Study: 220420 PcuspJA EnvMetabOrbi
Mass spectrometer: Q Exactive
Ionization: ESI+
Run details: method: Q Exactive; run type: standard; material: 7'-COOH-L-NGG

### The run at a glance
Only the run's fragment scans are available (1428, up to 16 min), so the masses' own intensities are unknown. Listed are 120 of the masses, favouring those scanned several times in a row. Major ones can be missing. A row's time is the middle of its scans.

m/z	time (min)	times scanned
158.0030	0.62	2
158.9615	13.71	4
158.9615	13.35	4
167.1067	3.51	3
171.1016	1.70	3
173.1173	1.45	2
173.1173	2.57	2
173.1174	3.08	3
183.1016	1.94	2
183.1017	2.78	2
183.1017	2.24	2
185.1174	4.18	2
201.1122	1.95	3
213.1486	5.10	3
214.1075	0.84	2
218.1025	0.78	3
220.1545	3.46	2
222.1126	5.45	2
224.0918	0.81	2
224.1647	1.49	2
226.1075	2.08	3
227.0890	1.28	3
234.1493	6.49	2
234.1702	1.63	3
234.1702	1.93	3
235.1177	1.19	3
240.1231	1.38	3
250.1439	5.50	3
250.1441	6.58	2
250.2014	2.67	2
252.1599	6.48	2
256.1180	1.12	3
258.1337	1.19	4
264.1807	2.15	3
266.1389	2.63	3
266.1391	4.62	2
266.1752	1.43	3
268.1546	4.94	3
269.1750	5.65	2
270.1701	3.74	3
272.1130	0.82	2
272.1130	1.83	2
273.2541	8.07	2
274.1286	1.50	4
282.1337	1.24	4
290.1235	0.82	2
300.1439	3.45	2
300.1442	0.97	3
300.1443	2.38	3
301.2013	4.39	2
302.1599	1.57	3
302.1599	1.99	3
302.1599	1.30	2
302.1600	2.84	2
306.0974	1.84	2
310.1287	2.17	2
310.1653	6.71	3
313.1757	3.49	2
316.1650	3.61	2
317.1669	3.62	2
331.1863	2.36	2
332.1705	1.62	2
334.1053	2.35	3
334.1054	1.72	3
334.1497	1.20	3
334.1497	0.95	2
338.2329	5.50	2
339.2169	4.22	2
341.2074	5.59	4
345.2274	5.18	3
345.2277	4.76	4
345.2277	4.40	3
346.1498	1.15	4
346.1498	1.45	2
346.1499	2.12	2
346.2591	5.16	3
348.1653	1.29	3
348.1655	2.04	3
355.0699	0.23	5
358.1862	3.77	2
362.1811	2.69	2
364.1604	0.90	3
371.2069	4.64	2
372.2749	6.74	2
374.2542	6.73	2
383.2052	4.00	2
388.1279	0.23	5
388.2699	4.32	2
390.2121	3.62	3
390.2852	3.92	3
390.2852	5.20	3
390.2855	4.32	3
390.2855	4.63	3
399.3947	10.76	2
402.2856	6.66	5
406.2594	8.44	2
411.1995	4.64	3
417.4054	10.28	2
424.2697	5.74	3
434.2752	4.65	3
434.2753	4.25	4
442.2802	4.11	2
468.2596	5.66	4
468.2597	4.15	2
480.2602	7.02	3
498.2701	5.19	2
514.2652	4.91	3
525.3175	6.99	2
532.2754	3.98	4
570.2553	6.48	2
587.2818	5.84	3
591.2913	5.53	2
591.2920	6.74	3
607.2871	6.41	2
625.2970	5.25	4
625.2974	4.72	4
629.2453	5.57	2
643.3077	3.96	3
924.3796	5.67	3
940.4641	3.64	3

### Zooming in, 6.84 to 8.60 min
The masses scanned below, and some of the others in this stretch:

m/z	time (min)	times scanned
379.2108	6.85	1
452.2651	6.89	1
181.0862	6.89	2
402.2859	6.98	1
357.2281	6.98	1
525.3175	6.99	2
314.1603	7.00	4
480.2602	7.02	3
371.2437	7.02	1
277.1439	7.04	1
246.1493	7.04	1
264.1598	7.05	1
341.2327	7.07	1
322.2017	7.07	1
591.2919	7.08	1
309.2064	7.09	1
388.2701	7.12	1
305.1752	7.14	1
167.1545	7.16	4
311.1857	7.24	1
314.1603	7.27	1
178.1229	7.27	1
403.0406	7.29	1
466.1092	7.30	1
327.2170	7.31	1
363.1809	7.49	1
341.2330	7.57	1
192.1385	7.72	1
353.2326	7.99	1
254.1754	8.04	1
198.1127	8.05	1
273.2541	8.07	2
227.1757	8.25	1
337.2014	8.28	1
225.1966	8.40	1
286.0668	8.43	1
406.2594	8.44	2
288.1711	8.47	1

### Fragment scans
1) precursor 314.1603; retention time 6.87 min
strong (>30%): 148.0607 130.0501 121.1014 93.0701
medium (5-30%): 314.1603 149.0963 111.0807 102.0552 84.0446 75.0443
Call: Level 2: C15H23NO6 | [M+H]+ | CC(=CCCC(C)=CCNC(CCC(=O)O)C(=O)O)C(=O)O.
Fragment ions: 314.1603: precursor; 149.0963: C10H13O+; 148.0607: C5H10NO4+ (*NC(CCC(=O)O)C(=O)O); 130.0501: C5H8NO3+; 111.0807: C7H11O+; 102.0552: C4H8NO2+; 93.0701: C7H9+; 84.0446: C4H6NO+; 75.0443: C3H7O2+

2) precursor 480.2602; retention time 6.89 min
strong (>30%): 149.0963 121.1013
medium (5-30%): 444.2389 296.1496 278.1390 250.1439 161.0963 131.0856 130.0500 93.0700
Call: Best ion formula, uncertain: C25H38NO8+.
Fragment ions: 444.2389: C25H34NO6+ (loss of 2 H2O); 296.1496: C15H22NO5+; 278.1390: C15H20NO4+; 250.1439: C14H20NO3+; 161.0963: C11H13O+; 149.0963: C10H13O+; 131.0856: C10H11+; 130.0500: C5H8NO3+; 93.0700: C7H9+

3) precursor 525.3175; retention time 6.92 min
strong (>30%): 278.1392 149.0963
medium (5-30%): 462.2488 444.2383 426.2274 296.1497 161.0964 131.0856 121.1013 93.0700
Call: Ion formula C27H45N2O8+; adduct and structure open.
Fragment ions: 462.2488: C25H36NO7+; 444.2383: C25H34NO6+; 426.2274: C25H32NO5+; 296.1497: C15H22NO5+; 278.1392: C15H20NO4+; 161.0964: C11H13O+; 149.0963: C10H13O+; 131.0856: C10H11+; 93.0700: C7H9+

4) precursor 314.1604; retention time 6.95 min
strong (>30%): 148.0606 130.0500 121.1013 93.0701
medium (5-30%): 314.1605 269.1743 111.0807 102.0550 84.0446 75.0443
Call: [M+H]+ of C15H23NO6; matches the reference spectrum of CC(=CCNC(CCC(=O)O)C(=O)O)CCC=C(C)C(=O)O. No standard was run, so an isomer is possible.
Fragment ions: 314.1605: precursor; 148.0606: C5H10NO4+ (*NC(CCC(=O)O)C(=O)O); 130.0500: C5H8NO3+; 111.0807: C7H11O+; 102.0550: C4H8NO2+; 93.0701: C7H9+; 84.0446: C4H6NO+; 75.0443: C3H7O2+

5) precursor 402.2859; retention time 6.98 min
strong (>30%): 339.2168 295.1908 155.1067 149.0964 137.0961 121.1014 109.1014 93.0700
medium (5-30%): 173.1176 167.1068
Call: C21H40NO6+; most likely C21H36O6 as [M+NH4]+. No structure assigned. This scan alone may not settle the call.
Fragment ions: 339.2168: C19H31O5+; 173.1176: C9H17O3+; 167.1068: C10H15O2+; 155.1067: C9H15O2+; 149.0964: C10H13O+; 109.1014: C8H13+; 93.0700: C7H9+

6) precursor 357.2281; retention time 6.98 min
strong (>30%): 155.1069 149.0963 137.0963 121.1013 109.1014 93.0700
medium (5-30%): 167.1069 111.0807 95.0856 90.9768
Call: Best ion formula, uncertain: C19H33O6+.
Fragment ions: 167.1069: C10H15O2+; 155.1069: C9H15O2+; 149.0963: C10H13O+; 111.0807: C7H11O+; 109.1014: C8H13+; 95.0856: C7H11+; 93.0700: C7H9+

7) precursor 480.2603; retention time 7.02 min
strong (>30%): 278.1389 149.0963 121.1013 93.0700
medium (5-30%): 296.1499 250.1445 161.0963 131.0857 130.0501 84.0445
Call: Best ion formula, uncertain: C25H38NO8+.
Fragment ions: 296.1499: C15H22NO5+; 278.1389: C15H20NO4+; 250.1445: C14H20NO3+; 161.0963: C11H13O+; 149.0963: C10H13O+; 131.0857: C10H11+; 130.0501: C5H8NO3+; 93.0700: C7H9+; 84.0445: C4H6NO+

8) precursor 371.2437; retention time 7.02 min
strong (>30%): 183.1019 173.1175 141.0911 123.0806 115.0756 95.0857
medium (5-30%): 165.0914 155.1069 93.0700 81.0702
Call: Best ion formula, uncertain: C20H35O6+.
Fragment ions: 183.1019: C10H15O3+; 173.1175: C9H17O3+; 165.0914: C10H13O2+; 155.1069: C9H15O2+; 141.0911: C8H13O2+; 123.0806: C8H11O+; 115.0756: C6H11O2+; 95.0857: C7H11+; 93.0700: C7H9+; 81.0702: C6H9+

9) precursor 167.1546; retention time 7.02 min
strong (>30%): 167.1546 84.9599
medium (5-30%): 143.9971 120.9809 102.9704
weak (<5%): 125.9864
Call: Best ion formula, uncertain: C10H19N2+. This spectrum alone may not be enough to confirm it. Much of the strong signal is not assigned to this ion.

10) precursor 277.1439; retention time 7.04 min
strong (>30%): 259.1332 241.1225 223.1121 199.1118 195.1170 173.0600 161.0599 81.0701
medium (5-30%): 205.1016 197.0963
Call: Ion formula C16H21O4+; adduct and structure open.
Fragment ions: 259.1332: C16H19O3+ (loss of H2O); 241.1225: C16H17O2+ (loss of 2 H2O); 223.1121: C16H15O+ (loss of 3 H2O); 205.1016: C16H13+; 199.1118: C14H15O+ (loss of C2H6O3); 197.0963: C14H13O+; 195.1170: C15H15+; 173.0600: C11H9O2+; 161.0599: C10H9O2+; 81.0701: C6H9+

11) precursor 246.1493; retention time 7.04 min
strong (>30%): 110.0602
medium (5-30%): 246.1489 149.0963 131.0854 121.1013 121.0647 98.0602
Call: Best ion formula, uncertain: C15H20NO2+.
Fragment ions: 246.1489: precursor; 149.0963: C10H13O+ (loss of C5H7NO); 131.0854: C10H11+; 121.0647: C8H9O+; 110.0602: C6H8NO+; 98.0602: C5H8NO+

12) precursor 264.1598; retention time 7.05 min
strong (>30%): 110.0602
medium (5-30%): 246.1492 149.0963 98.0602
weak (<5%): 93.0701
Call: Ion formula C15H22NO3+; adduct and structure open.
Fragment ions: 246.1492: C15H20NO2+ (loss of H2O); 149.0963: C10H13O+; 110.0602: C6H8NO+; 98.0602: C5H8NO+; 93.0701: C7H9+

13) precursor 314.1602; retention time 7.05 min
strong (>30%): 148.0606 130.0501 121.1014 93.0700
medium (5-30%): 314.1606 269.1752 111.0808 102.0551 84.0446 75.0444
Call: Level 2: C15H23NO6 | [M+H]+ | CC(=CCNC(CCC(=O)O)C(=O)O)CCC=C(C)C(=O)O A positional isomer or stereoisomer could give the same spectrum.
Fragment ions: 314.1606: precursor; 148.0606: C5H10NO4+ (*NC(CCC(=O)O)C(=O)O); 130.0501: C5H8NO3+; 111.0808: C7H11O+; 102.0551: C4H8NO2+; 93.0700: C7H9+; 84.0446: C4H6NO+; 75.0444: C3H7O2+

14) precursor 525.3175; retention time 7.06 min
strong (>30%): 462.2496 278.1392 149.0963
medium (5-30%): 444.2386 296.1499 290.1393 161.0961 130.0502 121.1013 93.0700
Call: Ion formula C27H45N2O8+; adduct and structure open.
Fragment ions: 462.2496: C25H36NO7+; 444.2386: C25H34NO6+; 296.1499: C15H22NO5+; 290.1393: C16H20NO4+; 278.1392: C15H20NO4+; 161.0961: C11H13O+; 149.0963: C10H13O+; 130.0502: C5H8NO3+; 93.0700: C7H9+

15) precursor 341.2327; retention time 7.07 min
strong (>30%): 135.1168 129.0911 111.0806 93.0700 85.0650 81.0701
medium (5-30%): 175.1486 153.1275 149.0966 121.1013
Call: Best ion formula, uncertain: C19H33O5+. This spectrum alone may not be enough to confirm it.
Fragment ions: 175.1486: C13H19+; 153.1275: C10H17O+; 149.0966: C10H13O+; 135.1168: C10H15+; 129.0911: C7H13O2+; 111.0806: C7H11O+; 93.0700: C7H9+; 85.0650: C5H9O+; 81.0701: C6H9+

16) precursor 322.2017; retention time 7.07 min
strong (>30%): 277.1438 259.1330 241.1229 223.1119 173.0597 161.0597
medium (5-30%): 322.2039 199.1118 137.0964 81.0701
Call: Ion formula C18H28NO4+; adduct and structure open.
Fragment ions: 322.2039: precursor; 277.1438: C16H21O4+ (loss of C2H7N); 259.1330: C16H19O3+; 241.1229: C16H17O2+; 223.1119: C16H15O+; 173.0597: C11H9O2+; 161.0597: C10H9O2+; 81.0701: C6H9+

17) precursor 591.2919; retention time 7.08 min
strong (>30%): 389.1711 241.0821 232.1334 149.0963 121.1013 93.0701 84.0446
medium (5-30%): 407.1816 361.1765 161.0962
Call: Best ion formula, uncertain: C30H43N2O10+.
Fragment ions: 407.1816: C20H27N2O7+; 389.1711: C20H25N2O6+; 361.1765: C19H25N2O5+; 241.0821: C10H13N2O5+; 232.1334: C14H18NO2+; 161.0962: C11H13O+; 149.0963: C10H13O+; 93.0701: C7H9+; 84.0446: C4H6NO+

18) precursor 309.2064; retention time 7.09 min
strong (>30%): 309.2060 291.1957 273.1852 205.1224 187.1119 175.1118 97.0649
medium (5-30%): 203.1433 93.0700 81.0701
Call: Ion formula C18H29O4+; adduct and structure open.
Fragment ions: 309.2060: precursor; 291.1957: C18H27O3+ (loss of H2O); 273.1852: C18H25O2+ (loss of 2 H2O); 205.1224: C13H17O2+; 203.1433: C14H19O+; 175.1118: C12H15O+; 97.0649: C6H9O+; 93.0700: C7H9+; 81.0701: C6H9+

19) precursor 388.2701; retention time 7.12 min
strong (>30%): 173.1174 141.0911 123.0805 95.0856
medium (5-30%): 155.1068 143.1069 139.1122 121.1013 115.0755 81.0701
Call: Best ion formula, uncertain: C20H38NO6+.
Fragment ions: 173.1174: C9H17O3+; 155.1068: C9H15O2+; 143.1069: C8H15O2+; 141.0911: C8H13O2+; 139.1122: C9H15O+; 123.0805: C8H11O+; 115.0755: C6H11O2+; 95.0856: C7H11+; 81.0701: C6H9+

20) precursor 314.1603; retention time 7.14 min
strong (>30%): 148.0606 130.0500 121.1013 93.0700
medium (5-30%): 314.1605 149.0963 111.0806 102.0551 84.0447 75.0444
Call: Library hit: CC(=CCNC(CCC(=O)O)C(=O)O)CCC=C(C)C(=O)O; C15H23NO6; [M+H]+.
Fragment ions: 314.1605: precursor; 149.0963: C10H13O+; 148.0606: C5H10NO4+ (*NC(CCC(=O)O)C(=O)O); 130.0500: C5H8NO3+; 111.0806: C7H11O+; 102.0551: C4H8NO2+; 93.0700: C7H9+; 84.0447: C4H6NO+; 75.0444: C3H7O2+

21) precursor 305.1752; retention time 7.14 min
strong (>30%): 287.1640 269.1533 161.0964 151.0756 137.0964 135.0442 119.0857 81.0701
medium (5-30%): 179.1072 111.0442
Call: Ion formula C18H25O4+; adduct and structure open.
Fragment ions: 287.1640: C18H23O3+ (loss of H2O); 269.1533: C18H21O2+ (loss of 2 H2O); 179.1072: C11H15O2+; 161.0964: C11H13O+; 151.0756: C9H11O2+; 135.0442: C8H7O2+; 119.0857: C9H11+; 111.0442: C6H7O2+; 81.0701: C6H9+

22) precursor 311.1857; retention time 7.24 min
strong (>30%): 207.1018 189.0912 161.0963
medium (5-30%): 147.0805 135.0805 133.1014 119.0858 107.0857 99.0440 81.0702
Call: Best ion formula, uncertain: C17H27O5+.
Fragment ions: 207.1018: C12H15O3+; 161.0963: C11H13O+; 147.0805: C10H11O+; 135.0805: C9H11O+; 133.1014: C10H13+; 119.0858: C9H11+; 107.0857: C8H11+; 99.0440: C5H7O2+; 81.0702: C6H9+

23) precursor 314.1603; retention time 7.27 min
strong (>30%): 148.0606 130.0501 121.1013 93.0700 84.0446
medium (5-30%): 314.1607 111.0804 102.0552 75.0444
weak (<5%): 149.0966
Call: [M+H]+ of C15H23NO6; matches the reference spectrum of C(CC=C(C)C(=O)O)C(C)=CCNC(CCC(=O)O)C(=O)O.
Fragment ions: 314.1607: precursor; 149.0966: C10H13O+; 148.0606: C5H10NO4+ (*NC(CCC(=O)O)C(=O)O); 130.0501: C5H8NO3+; 111.0804: C7H11O+; 102.0552: C4H8NO2+; 93.0700: C7H9+; 84.0446: C4H6NO+; 75.0444: C3H7O2+

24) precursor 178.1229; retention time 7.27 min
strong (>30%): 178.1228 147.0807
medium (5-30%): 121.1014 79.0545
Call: Ion formula C11H16NO+; adduct and structure open.
Fragment ions: 178.1228: precursor; 147.0807: C10H11O+ (loss of CH5N); 79.0545: C6H7+ (loss of C5H9NO)

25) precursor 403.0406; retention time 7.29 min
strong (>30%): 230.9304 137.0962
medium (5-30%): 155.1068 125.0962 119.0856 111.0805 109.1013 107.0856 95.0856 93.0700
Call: Fragments with one fitting formula: 155.1068 C9H15O2+, 125.0962 C8H13O+, 119.0856 C9H11+, 111.0805 C7H11O+, 109.1013 C8H13+, 107.0856 C8H11+, 95.0856 C7H11+, 93.0700 C7H9+. Tentative formulas, best first: C13H17NaO11P+ 0.14.

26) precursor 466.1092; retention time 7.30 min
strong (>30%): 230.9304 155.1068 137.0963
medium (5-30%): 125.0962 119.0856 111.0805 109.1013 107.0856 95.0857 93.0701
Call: Fragments with one fitting formula: 155.1068 C9H15O2+, 125.0962 C8H13O+, 119.0856 C9H11+, 111.0805 C7H11O+, 109.1013 C8H13+, 107.0856 C8H11+, 95.0857 C7H11+, 93.0701 C7H9+. Tentative formulas, best first: C15H26NNaO12P+ 0.26.

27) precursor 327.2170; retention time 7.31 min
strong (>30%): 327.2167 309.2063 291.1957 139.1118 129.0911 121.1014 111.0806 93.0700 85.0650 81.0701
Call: Ion formula C18H31O5+; adduct and structure open.
Fragment ions: 327.2167: precursor; 309.2063: C18H29O4+ (loss of H2O); 291.1957: C18H27O3+ (loss of 2 H2O); 139.1118: C9H15O+; 129.0911: C7H13O2+; 111.0806: C7H11O+; 93.0700: C7H9+; 85.0650: C5H9O+; 81.0701: C6H9+

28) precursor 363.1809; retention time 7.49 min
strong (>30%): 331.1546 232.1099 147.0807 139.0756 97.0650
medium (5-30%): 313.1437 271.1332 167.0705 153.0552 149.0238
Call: Best ion formula, uncertain: C20H27O6+.
Fragment ions: 331.1546: C19H23O5+ (loss of CH4O); 313.1437: C19H21O4+; 271.1332: C17H19O3+ (loss of C3H8O3); 232.1099: C14H16O3+•; 167.0705: C9H11O3+; 153.0552: C8H9O3+; 149.0238: C8H5O3+; 147.0807: C10H11O+; 139.0756: C8H11O2+; 97.0650: C6H9O+

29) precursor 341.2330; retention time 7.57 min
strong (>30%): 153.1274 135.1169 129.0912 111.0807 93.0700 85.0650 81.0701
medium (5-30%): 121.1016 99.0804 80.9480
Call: Tentative formulas, best first: C19H33O5+ 0.57. Under C19H33O5+: fragment formulas: 153.1274 C10H17O+, 135.1169 C10H15+, 129.0912 C7H13O2+, 111.0807 C7H11O+, 99.0804 C6H11O+, 93.0700 C7H9+, 85.0650 C5H9O+, 81.0701 C6H9+.

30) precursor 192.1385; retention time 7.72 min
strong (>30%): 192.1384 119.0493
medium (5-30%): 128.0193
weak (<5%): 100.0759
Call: Ion formula C12H18NO+; adduct and structure open.
Fragment ions: 192.1384: precursor; 119.0493: C8H7O+ (loss of C4H11N); 100.0759: C5H10NO+ (loss of C7H8)

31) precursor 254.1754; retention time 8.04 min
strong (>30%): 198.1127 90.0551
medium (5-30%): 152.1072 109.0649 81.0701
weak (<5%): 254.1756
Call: Ion formula C14H24NO3+; adduct and structure open.
Ranked candidates: CC(NC(=O)CC1(O)CCCC1)C(=O)OC(C)(C)C as [M+H-H2O]+ (in silico) 7%; tert-butyl (2R)-2-(hept-6-ynoylamino)propanoate, C#CCCCCC(=O)NC(C)C(=O)OC(C)(C)C as [M+H]+ 5%; none of these 88%
Fragment ions: 254.1756: precursor; 198.1127: C10H16NO3+ (loss of C4H8); 152.1072: C9H14NO+; 109.0649: C7H9O+; 90.0551: C3H8NO2+; 81.0701: C6H9+

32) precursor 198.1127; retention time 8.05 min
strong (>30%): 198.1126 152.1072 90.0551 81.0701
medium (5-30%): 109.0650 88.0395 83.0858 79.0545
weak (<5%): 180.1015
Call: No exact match. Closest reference: 3,4,5,6-Tetrahydrohippuric acid, O=C(O)C=NC(=O)C1CCCCC1 ([M+H]+ 184.0968), shifted by +14.0157 (+CH2). (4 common, 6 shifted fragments) That gives C10H15NO3 ([M+H]+). Reads as one more CH2 (methylated form or homolog). Treat the relationship as a lead only.
Fragment ions: 198.1126: precursor; 180.1015: C10H14NO2+ (loss of H2O); 152.1072: C9H14NO+ (loss of CH2O2); 109.0650: C7H9O+ (loss of C3H7NO2); 90.0551: C3H8NO2+; 88.0395: C3H6NO2+; 83.0858: C6H11+; 81.0701: C6H9+; 79.0545: C6H7+

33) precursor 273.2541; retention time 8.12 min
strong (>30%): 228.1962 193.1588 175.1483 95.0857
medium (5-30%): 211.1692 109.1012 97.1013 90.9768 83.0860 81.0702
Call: Mass differences fit C2H7N to 228.1962. Fragments with one fitting formula: 109.1012 C8H13+, 97.1013 C7H13+, 95.0857 C7H11+, 83.0860 C6H11+, 81.0702 C6H9+. Tentative formulas, best first: C15H33N2O2+ 0.13.

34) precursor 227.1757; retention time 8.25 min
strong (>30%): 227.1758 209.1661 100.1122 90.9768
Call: [M+H]+ of C12H22N2O2; best candidate, uncertain: 1,8-diazacyclotetradecane-2,7-dione, O=C1CCCCC(=O)NCCCCCCN1.
Ranked candidates for C12H22N2O2 [M+H]+: 1,8-diazacyclotetradecane-2,7-dione, O=C1CCCCC(=O)NCCCCCCN1 52%; none of these 48%
Fragment ions: 227.1758: precursor; 209.1661: C12H21N2O+ (loss of H2O); 100.1122: C6H14N+

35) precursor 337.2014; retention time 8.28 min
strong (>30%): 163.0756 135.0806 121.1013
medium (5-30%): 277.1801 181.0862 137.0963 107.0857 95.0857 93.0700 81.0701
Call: Best ion formula, uncertain: C19H29O5+.
Fragment ions: 277.1801: C17H25O3+ (loss of C2H4O2); 181.0862: C10H13O3+; 163.0756: C10H11O2+; 135.0806: C9H11O+; 107.0857: C8H11+; 95.0857: C7H11+; 93.0700: C7H9+; 81.0701: C6H9+

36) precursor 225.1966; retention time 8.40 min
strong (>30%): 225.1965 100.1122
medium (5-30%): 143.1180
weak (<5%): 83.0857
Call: Best structure, with high confidence: Dicyclohexylurea, O=C(NC1CCCCC1)NC1CCCCC1 (C13H24N2O, [M+H]+).
Ranked candidates for C13H24N2O [M+H]+: Dicyclohexylurea, O=C(NC1CCCCC1)NC1CCCCC1 97%; none of these 3%
Fragment ions: 225.1965: precursor; 143.1180: C7H15N2O+ (*NC(=O)NC1CCCCC1); 100.1122: C6H14N+ (*NC1CCCCC1); 83.0857: C6H11+ (*C1CCCCC1)

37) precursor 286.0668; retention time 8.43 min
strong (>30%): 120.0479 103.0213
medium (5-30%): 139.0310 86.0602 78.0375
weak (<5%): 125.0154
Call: Fragments with one fitting formula: 86.0602 C4H8NO+. Tentative formulas, best first: C13H17ClNO2S+ 0.29.

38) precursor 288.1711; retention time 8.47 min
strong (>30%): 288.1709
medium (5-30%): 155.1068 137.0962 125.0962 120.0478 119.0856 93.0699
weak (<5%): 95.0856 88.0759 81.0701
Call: Fragments with one fitting formula: 155.1068 C9H15O2+, 125.0962 C8H13O+, 119.0856 C9H11+, 95.0856 C7H11+, 93.0699 C7H9+, 88.0759 C4H10NO+, 81.0701 C6H9+.

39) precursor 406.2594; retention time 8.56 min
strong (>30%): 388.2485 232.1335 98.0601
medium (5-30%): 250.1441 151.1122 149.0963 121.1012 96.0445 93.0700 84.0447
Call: C23H36NO5+; most likely C23H35NO5 as [M+H]+. No structure assigned.
Fragment ions: 388.2485: C23H34NO4+ (loss of H2O); 250.1441: C14H20NO3+; 232.1335: C14H18NO2+; 151.1122: C10H15O+; 149.0963: C10H13O+; 98.0601: C5H8NO+; 96.0445: C5H6NO+; 93.0700: C7H9+; 84.0447: C4H6NO+

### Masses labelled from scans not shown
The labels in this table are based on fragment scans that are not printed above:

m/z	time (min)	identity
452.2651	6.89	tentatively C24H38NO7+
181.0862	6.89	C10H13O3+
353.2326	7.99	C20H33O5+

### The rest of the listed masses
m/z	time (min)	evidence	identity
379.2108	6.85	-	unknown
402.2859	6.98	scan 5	probably C21H36O6 [M+NH4]+
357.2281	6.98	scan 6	tentatively C19H33O6+
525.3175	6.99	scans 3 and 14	C27H45N2O8+
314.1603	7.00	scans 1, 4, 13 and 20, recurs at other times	putatively CC(=CCNC(CCC(=O)O)C(=O)O)CCC=C(C)C(=O)O, C15H23NO6 [M+H]+ (perhaps background, or a peak's tail)
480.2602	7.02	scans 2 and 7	tentatively C25H38NO8+
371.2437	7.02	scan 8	tentatively C20H35O6+
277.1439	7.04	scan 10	C16H21O4+
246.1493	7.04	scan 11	tentatively C15H20NO2+
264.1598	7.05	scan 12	C15H22NO3+
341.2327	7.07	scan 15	tentatively C19H33O5+
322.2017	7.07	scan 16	C18H28NO4+
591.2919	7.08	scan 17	tentatively C30H43N2O10+
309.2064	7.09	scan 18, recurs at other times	C18H29O4+ (perhaps background, or a peak's tail)
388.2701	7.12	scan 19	tentatively C20H38NO6+
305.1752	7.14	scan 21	C18H25O4+
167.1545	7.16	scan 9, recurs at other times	tentatively C10H19N2+ (the spectrum may be mixed) (perhaps background, or a peak's tail)
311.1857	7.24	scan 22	tentatively C17H27O5+
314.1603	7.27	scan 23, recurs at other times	putatively CC(=CCNC(CCC(=O)O)C(=O)O)CCC=C(C)C(=O)O, C15H23NO6 [M+H]+ (perhaps background, or a peak's tail)
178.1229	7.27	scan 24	C11H16NO+
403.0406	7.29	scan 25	unknown
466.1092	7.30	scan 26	unknown
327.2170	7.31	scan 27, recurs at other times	C18H31O5+ (perhaps background, or a peak's tail)
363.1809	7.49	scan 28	tentatively C20H27O6+
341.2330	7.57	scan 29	unknown
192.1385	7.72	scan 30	C12H18NO+
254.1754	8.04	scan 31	C14H24NO3+
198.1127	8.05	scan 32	probably C10H15NO3 [M+H]+
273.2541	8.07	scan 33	unknown
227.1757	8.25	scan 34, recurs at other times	tentatively 1,8-diazacyclotetradecane-2,7-dione, C12H22N2O2 [M+H]+, usually a lab contaminant (perhaps background, or a peak's tail)
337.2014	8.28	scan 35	tentatively C19H29O5+
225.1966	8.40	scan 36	Dicyclohexylurea, C13H24N2O [M+H]+, usually a lab contaminant
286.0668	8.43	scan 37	unknown
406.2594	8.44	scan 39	probably C23H35NO5 [M+H]+
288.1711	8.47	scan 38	unknown